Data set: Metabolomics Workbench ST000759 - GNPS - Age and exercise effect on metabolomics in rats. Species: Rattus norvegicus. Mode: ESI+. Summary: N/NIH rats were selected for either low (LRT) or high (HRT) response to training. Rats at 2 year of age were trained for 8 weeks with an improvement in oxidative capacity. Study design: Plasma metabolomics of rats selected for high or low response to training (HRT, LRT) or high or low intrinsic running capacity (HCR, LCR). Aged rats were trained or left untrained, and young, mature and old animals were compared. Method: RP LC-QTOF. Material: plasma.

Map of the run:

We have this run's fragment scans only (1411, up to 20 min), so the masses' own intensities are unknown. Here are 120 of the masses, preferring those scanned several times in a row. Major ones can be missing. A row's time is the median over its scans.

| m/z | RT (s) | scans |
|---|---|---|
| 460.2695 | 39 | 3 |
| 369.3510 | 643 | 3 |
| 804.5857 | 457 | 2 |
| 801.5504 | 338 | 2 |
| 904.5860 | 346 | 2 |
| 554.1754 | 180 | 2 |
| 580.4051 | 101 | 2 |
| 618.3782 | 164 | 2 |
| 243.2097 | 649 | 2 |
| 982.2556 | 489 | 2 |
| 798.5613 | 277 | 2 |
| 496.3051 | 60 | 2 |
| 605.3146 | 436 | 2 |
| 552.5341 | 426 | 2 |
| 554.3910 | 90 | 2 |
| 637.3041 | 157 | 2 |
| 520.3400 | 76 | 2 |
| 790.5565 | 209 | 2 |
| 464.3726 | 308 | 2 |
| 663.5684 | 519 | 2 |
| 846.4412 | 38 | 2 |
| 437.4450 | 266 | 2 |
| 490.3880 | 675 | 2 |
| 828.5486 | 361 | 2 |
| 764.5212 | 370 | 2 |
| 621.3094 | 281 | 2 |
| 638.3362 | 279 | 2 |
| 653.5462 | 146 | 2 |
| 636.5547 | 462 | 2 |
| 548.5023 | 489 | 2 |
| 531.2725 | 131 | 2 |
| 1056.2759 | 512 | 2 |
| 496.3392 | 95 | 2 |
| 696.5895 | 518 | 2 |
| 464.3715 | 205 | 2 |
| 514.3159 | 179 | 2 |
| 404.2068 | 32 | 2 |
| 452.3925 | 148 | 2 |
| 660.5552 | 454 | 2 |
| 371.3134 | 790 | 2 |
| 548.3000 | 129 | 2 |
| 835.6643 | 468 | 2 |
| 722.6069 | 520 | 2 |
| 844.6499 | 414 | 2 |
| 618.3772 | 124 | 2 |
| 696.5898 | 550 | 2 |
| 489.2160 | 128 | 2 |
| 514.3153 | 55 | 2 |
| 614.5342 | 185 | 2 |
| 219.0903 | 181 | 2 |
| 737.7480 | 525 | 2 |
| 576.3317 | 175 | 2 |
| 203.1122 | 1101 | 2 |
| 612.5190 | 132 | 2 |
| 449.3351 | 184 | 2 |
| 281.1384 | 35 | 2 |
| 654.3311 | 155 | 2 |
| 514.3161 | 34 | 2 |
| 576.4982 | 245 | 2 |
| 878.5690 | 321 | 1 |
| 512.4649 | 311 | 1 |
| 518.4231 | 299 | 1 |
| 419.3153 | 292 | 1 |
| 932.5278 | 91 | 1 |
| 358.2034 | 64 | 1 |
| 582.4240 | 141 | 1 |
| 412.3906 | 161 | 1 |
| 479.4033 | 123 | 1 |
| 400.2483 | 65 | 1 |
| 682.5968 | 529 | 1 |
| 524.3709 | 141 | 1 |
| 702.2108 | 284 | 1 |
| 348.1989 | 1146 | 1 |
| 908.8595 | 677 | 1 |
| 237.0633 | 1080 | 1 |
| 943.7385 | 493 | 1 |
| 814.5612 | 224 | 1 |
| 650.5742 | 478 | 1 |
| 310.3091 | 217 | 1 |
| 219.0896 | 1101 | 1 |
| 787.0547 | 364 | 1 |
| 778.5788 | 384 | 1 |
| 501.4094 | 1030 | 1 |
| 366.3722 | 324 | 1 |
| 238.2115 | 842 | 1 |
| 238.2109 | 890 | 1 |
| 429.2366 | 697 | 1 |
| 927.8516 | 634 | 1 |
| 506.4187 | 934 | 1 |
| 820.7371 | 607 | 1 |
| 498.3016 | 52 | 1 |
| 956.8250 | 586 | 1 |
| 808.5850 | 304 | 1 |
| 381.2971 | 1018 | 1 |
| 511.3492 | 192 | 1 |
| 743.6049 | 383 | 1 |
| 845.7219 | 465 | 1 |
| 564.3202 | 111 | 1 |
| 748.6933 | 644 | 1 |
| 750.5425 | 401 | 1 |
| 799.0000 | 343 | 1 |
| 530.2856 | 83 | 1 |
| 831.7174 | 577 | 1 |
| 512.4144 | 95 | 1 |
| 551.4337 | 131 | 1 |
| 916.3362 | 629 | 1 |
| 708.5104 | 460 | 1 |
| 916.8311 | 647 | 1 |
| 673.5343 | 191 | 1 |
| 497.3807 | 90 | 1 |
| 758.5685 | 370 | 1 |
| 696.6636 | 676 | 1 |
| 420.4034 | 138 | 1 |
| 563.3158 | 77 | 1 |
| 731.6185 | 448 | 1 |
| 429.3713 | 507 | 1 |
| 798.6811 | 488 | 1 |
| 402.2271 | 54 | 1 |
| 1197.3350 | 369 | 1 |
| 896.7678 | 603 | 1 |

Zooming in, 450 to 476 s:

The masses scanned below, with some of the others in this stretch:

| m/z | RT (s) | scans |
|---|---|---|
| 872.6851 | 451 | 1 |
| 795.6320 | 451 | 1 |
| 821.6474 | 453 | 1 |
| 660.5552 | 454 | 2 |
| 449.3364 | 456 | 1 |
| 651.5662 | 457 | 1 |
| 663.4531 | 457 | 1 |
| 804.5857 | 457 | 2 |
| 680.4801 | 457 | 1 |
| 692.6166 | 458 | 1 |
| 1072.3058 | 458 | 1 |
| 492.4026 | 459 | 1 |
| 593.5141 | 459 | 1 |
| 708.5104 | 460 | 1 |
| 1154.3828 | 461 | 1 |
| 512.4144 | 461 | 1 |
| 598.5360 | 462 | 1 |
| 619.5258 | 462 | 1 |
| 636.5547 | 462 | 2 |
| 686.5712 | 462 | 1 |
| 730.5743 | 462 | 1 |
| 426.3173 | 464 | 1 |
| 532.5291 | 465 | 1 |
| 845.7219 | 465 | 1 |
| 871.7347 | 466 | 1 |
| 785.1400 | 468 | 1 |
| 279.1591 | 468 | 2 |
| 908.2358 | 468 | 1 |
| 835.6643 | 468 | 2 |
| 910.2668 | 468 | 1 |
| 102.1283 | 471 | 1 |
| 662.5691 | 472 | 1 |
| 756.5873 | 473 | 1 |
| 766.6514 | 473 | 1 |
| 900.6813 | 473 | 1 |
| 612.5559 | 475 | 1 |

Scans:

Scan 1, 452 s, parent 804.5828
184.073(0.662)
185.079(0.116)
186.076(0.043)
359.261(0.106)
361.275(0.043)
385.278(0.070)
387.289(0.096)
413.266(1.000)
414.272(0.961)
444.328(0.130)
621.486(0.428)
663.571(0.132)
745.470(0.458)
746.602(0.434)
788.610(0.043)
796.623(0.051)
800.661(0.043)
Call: Best ion formula, uncertain: C47H83NO7P+. A better scan would help confirm this.
Peak formulas, by exact mass: 387.289: C25H39O3+ | 361.275: C23H37O3+ | 184.073: C5H15NO4P+

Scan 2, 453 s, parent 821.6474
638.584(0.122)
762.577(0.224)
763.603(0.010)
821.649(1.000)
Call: Probably SM 41:2;O2, C46H91N2O6P, as [M+Na]+.
Peak formulas, by exact mass: 821.649: C46H91N2NaO6P+ precursor | 763.603: C44H85NaO6P+ (loss of C2H6N2) | 762.577: C43H82NNaO6P+ (loss of C3H9N)

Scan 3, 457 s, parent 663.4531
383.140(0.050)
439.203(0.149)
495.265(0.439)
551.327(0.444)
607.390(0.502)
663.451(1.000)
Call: Putatively Tris(2,4-di-tert-butylphenyl)phosphate (C42H63O4P, [M+H]+): CC(C)(C)c1ccc(OP(=O)(Oc2ccc(C(C)(C)C)cc2C(C)(C)C)Oc2ccc(C(C)(C)C)cc2C(C)(C)C)c(C(C)(C)C)c1. Class: Organic acids and derivatives > Organic phosphoric acids and derivatives.
Peak formulas, by exact mass: 663.451: C42H64O4P+ precursor | 607.390: C38H56O4P+ (loss of C4H8) | 551.327: C34H48O4P+ | 495.265: C30H40O4P+ | 439.203: C26H32O4P+ | 383.140: C22H24O4P+

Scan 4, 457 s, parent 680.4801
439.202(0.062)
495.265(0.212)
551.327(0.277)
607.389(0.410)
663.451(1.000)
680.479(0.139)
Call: Appears at about the same time as scan 3, and together they fit one molecule, C42H63O4P, as [M+H]+ there and [M+NH4]+ here. [M+NH4]+ of C42H63O4P, probably Tris(2,4-di-tert-butylphenyl)phosphate, CC(C)(C)c1ccc(OP(=O)(Oc2ccc(C(C)(C)C)cc2C(C)(C)C)Oc2ccc(C(C)(C)C)cc2C(C)(C)C)c(C(C)(C)C)c1.
Peak formulas, by exact mass: 680.479: C42H67NO4P+ precursor | 663.451: C42H64O4P+ (loss of NH3) | 607.389: C38H56O4P+ (loss of C4H11N) | 551.327: C34H48O4P+ | 495.265: C30H40O4P+ | 439.202: C26H32O4P+
Structure candidates for C42H63O4P [M+NH4]+, most likely first: Tris(2,4-di-tert-butylphenyl)phosphate, CC(C)(C)c1ccc(OP(=O)(Oc2ccc(C(C)(C)C)cc2C(C)(C)C)Oc2ccc(C(C)(C)C)cc2C(C)(C)C)c(C(C)(C)C)c1: 73% | tris(3,5-ditert-butylphenyl) phosphate, CC(C)(C)c1cc(OP(=O)(Oc2cc(C(C)(C)C)cc(C(C)(C)C)c2)Oc2cc(C(C)(C)C)cc(C(C)(C)C)c2)cc(C(C)(C)C)c1: 4% | something else: 23%

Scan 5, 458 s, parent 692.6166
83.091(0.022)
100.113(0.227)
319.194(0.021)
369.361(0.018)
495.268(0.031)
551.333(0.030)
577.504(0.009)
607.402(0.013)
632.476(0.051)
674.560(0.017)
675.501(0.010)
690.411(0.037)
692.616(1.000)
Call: Candidate ion formulas, none certain: C43H82NO5+ 0.13. Low-mass fragments fit 100.113 C6H14N+.

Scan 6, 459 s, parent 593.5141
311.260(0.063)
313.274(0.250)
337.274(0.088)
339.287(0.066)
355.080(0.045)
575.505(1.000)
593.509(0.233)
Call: Likely formula C37H68O5 ([M+H]+, ion C37H69O5+). A better scan would help confirm this.
Peak formulas, by exact mass: 593.509: C37H69O5+ precursor | 575.505: C37H67O4+ (loss of H2O) | 337.274: C21H37O3+ | 313.274: C19H37O3+ | 311.260: C19H35O3+

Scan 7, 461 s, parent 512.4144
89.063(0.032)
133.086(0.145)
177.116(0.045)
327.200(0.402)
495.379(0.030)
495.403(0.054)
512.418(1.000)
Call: Best ion formula, uncertain: C26H58NO8+. This spectrum alone may not be enough to confirm it.

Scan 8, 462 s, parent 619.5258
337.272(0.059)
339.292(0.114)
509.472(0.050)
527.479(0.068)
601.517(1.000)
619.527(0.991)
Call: Best ion formula, uncertain: C39H71O5+. Another ion of the same compound would help confirm this.
Peak formulas, by exact mass: 619.527: C39H71O5+ precursor | 601.517: C39H69O4+ (loss of H2O) | 509.472: C36H61O+ | 339.292: C21H39O3+ | 337.272: C21H37O3+

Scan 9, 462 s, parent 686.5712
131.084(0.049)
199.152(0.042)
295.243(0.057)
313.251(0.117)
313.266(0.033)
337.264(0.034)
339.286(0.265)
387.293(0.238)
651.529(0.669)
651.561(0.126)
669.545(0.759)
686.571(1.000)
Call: Best ion formula, uncertain: C43H76NO5+.
Peak formulas, by exact mass: 686.571: C43H76NO5+ precursor | 669.545: C43H73O5+ (loss of NH3) | 651.561: C43H73NO3+• | 387.293: C25H39O3+ | 313.251: C22H33O+ | 295.243: C22H31+

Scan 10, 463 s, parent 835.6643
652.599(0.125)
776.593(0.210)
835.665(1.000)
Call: [M+Na]+ of SM 42:2;O2, C47H93N2O6P.
Peak formulas, by exact mass: 835.665: C47H93N2NaO6P+ precursor | 776.593: C44H84NNaO6P+ (loss of C3H9N)

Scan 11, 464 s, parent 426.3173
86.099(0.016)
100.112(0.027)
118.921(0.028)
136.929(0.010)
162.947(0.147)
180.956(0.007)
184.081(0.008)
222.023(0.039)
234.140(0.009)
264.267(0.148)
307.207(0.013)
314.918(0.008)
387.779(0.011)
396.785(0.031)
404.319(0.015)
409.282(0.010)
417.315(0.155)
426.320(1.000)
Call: Mass differences fit C6H10O5 to 264.267. Low-mass fragments fit 100.112 C6H14N+.

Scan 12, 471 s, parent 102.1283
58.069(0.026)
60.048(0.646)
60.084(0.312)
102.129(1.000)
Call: Best ion formula, uncertain: C6H16N+.

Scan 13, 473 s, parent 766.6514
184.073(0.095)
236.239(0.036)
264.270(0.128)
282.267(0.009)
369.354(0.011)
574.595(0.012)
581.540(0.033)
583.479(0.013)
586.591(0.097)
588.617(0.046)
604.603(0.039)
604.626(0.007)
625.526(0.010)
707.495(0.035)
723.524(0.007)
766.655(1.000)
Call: Mass differences fit C6H10O5 to 604.603, C6H12O6 to 586.591.

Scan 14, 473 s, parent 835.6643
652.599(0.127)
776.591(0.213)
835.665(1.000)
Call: [M+Na]+ of SM 42:2;O2, C47H93N2O6P.
Peak formulas, by exact mass: 835.665: C47H93N2NaO6P+ precursor | 776.591: C44H84NNaO6P+ (loss of C3H9N)

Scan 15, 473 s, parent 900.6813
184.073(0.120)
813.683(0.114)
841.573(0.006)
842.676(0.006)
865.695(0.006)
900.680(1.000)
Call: A weak lead: PC O-46:8, C54H94NO7P, [M+H]+.
Peak formulas, by exact mass: 900.680: C54H95NO7P+ precursor | 842.676: C52H93NO5P+ (loss of C2H2O2) | 184.073: C5H15NO4P+

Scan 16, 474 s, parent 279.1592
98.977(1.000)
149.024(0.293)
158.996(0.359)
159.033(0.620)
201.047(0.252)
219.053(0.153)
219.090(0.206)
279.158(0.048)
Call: Probably not a sample metabolite as such: calcium adduct ion, CaC10H27N2O4+.

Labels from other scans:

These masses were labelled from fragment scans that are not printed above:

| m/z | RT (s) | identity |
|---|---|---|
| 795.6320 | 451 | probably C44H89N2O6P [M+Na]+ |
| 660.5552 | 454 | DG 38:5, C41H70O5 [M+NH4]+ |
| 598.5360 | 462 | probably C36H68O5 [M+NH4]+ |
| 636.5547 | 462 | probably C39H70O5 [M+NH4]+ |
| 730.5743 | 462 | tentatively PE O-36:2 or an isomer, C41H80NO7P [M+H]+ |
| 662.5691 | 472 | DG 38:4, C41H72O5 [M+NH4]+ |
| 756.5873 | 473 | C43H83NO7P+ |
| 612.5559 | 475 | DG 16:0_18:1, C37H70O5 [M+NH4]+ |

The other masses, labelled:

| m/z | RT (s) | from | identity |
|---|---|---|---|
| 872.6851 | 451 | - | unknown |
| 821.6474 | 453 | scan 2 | likely SM 41:2;O2, C46H91N2O6P [M+Na]+ |
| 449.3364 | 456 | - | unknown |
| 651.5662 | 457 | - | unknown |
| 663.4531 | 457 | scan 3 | putatively Tris(2,4-di-tert-butylphenyl)phosphate, C42H63O4P [M+H]+, usually a lab contaminant |
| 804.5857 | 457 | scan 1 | tentatively C47H83NO7P+ |
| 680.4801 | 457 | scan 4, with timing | probably [M+NH4]+ of the molecule that gives 663.4531 (putatively Tris(2,4-di-tert-butylphenyl)phosphate), usually a lab contaminant |
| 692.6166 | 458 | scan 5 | unknown |
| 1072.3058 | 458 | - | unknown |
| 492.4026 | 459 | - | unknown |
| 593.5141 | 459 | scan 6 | probably C37H68O5 [M+H]+ |
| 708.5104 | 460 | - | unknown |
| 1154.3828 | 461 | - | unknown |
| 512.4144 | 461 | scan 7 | tentatively C26H58NO8+ |
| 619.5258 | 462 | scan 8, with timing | probably [M+H]+ of the molecule that gives 636.5547 (C39H70O5) |
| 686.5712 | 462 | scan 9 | tentatively C43H76NO5+ |
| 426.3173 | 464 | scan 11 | unknown |
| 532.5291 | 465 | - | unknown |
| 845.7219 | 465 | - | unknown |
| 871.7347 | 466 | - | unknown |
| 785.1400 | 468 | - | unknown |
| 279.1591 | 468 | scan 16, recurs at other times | probably a calcium adduct ion (perhaps background, or a peak's tail) |
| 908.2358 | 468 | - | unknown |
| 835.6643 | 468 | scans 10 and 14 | SM 42:2;O2, C47H93N2O6P [M+Na]+ |
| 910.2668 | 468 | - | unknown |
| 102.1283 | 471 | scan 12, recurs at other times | tentatively C6H16N+ (perhaps background, or a peak's tail) |
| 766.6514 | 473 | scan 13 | unknown |
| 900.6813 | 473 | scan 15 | tentatively PC O-46:8, C54H94NO7P [M+H]+ |

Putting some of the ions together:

- At 457 s, 2 masses probably come from one molecule, putatively Tris(2,4-di-tert-butylphenyl)phosphate (C42H63O4P), usually a lab contaminant: 663.4531 [M+H]+ and 680.4801 [M+NH4]+.
- At 462 s, 2 masses probably come from one molecule, C39H70O5: 636.5547 [M+NH4]+ and 619.5258 [M+H]+.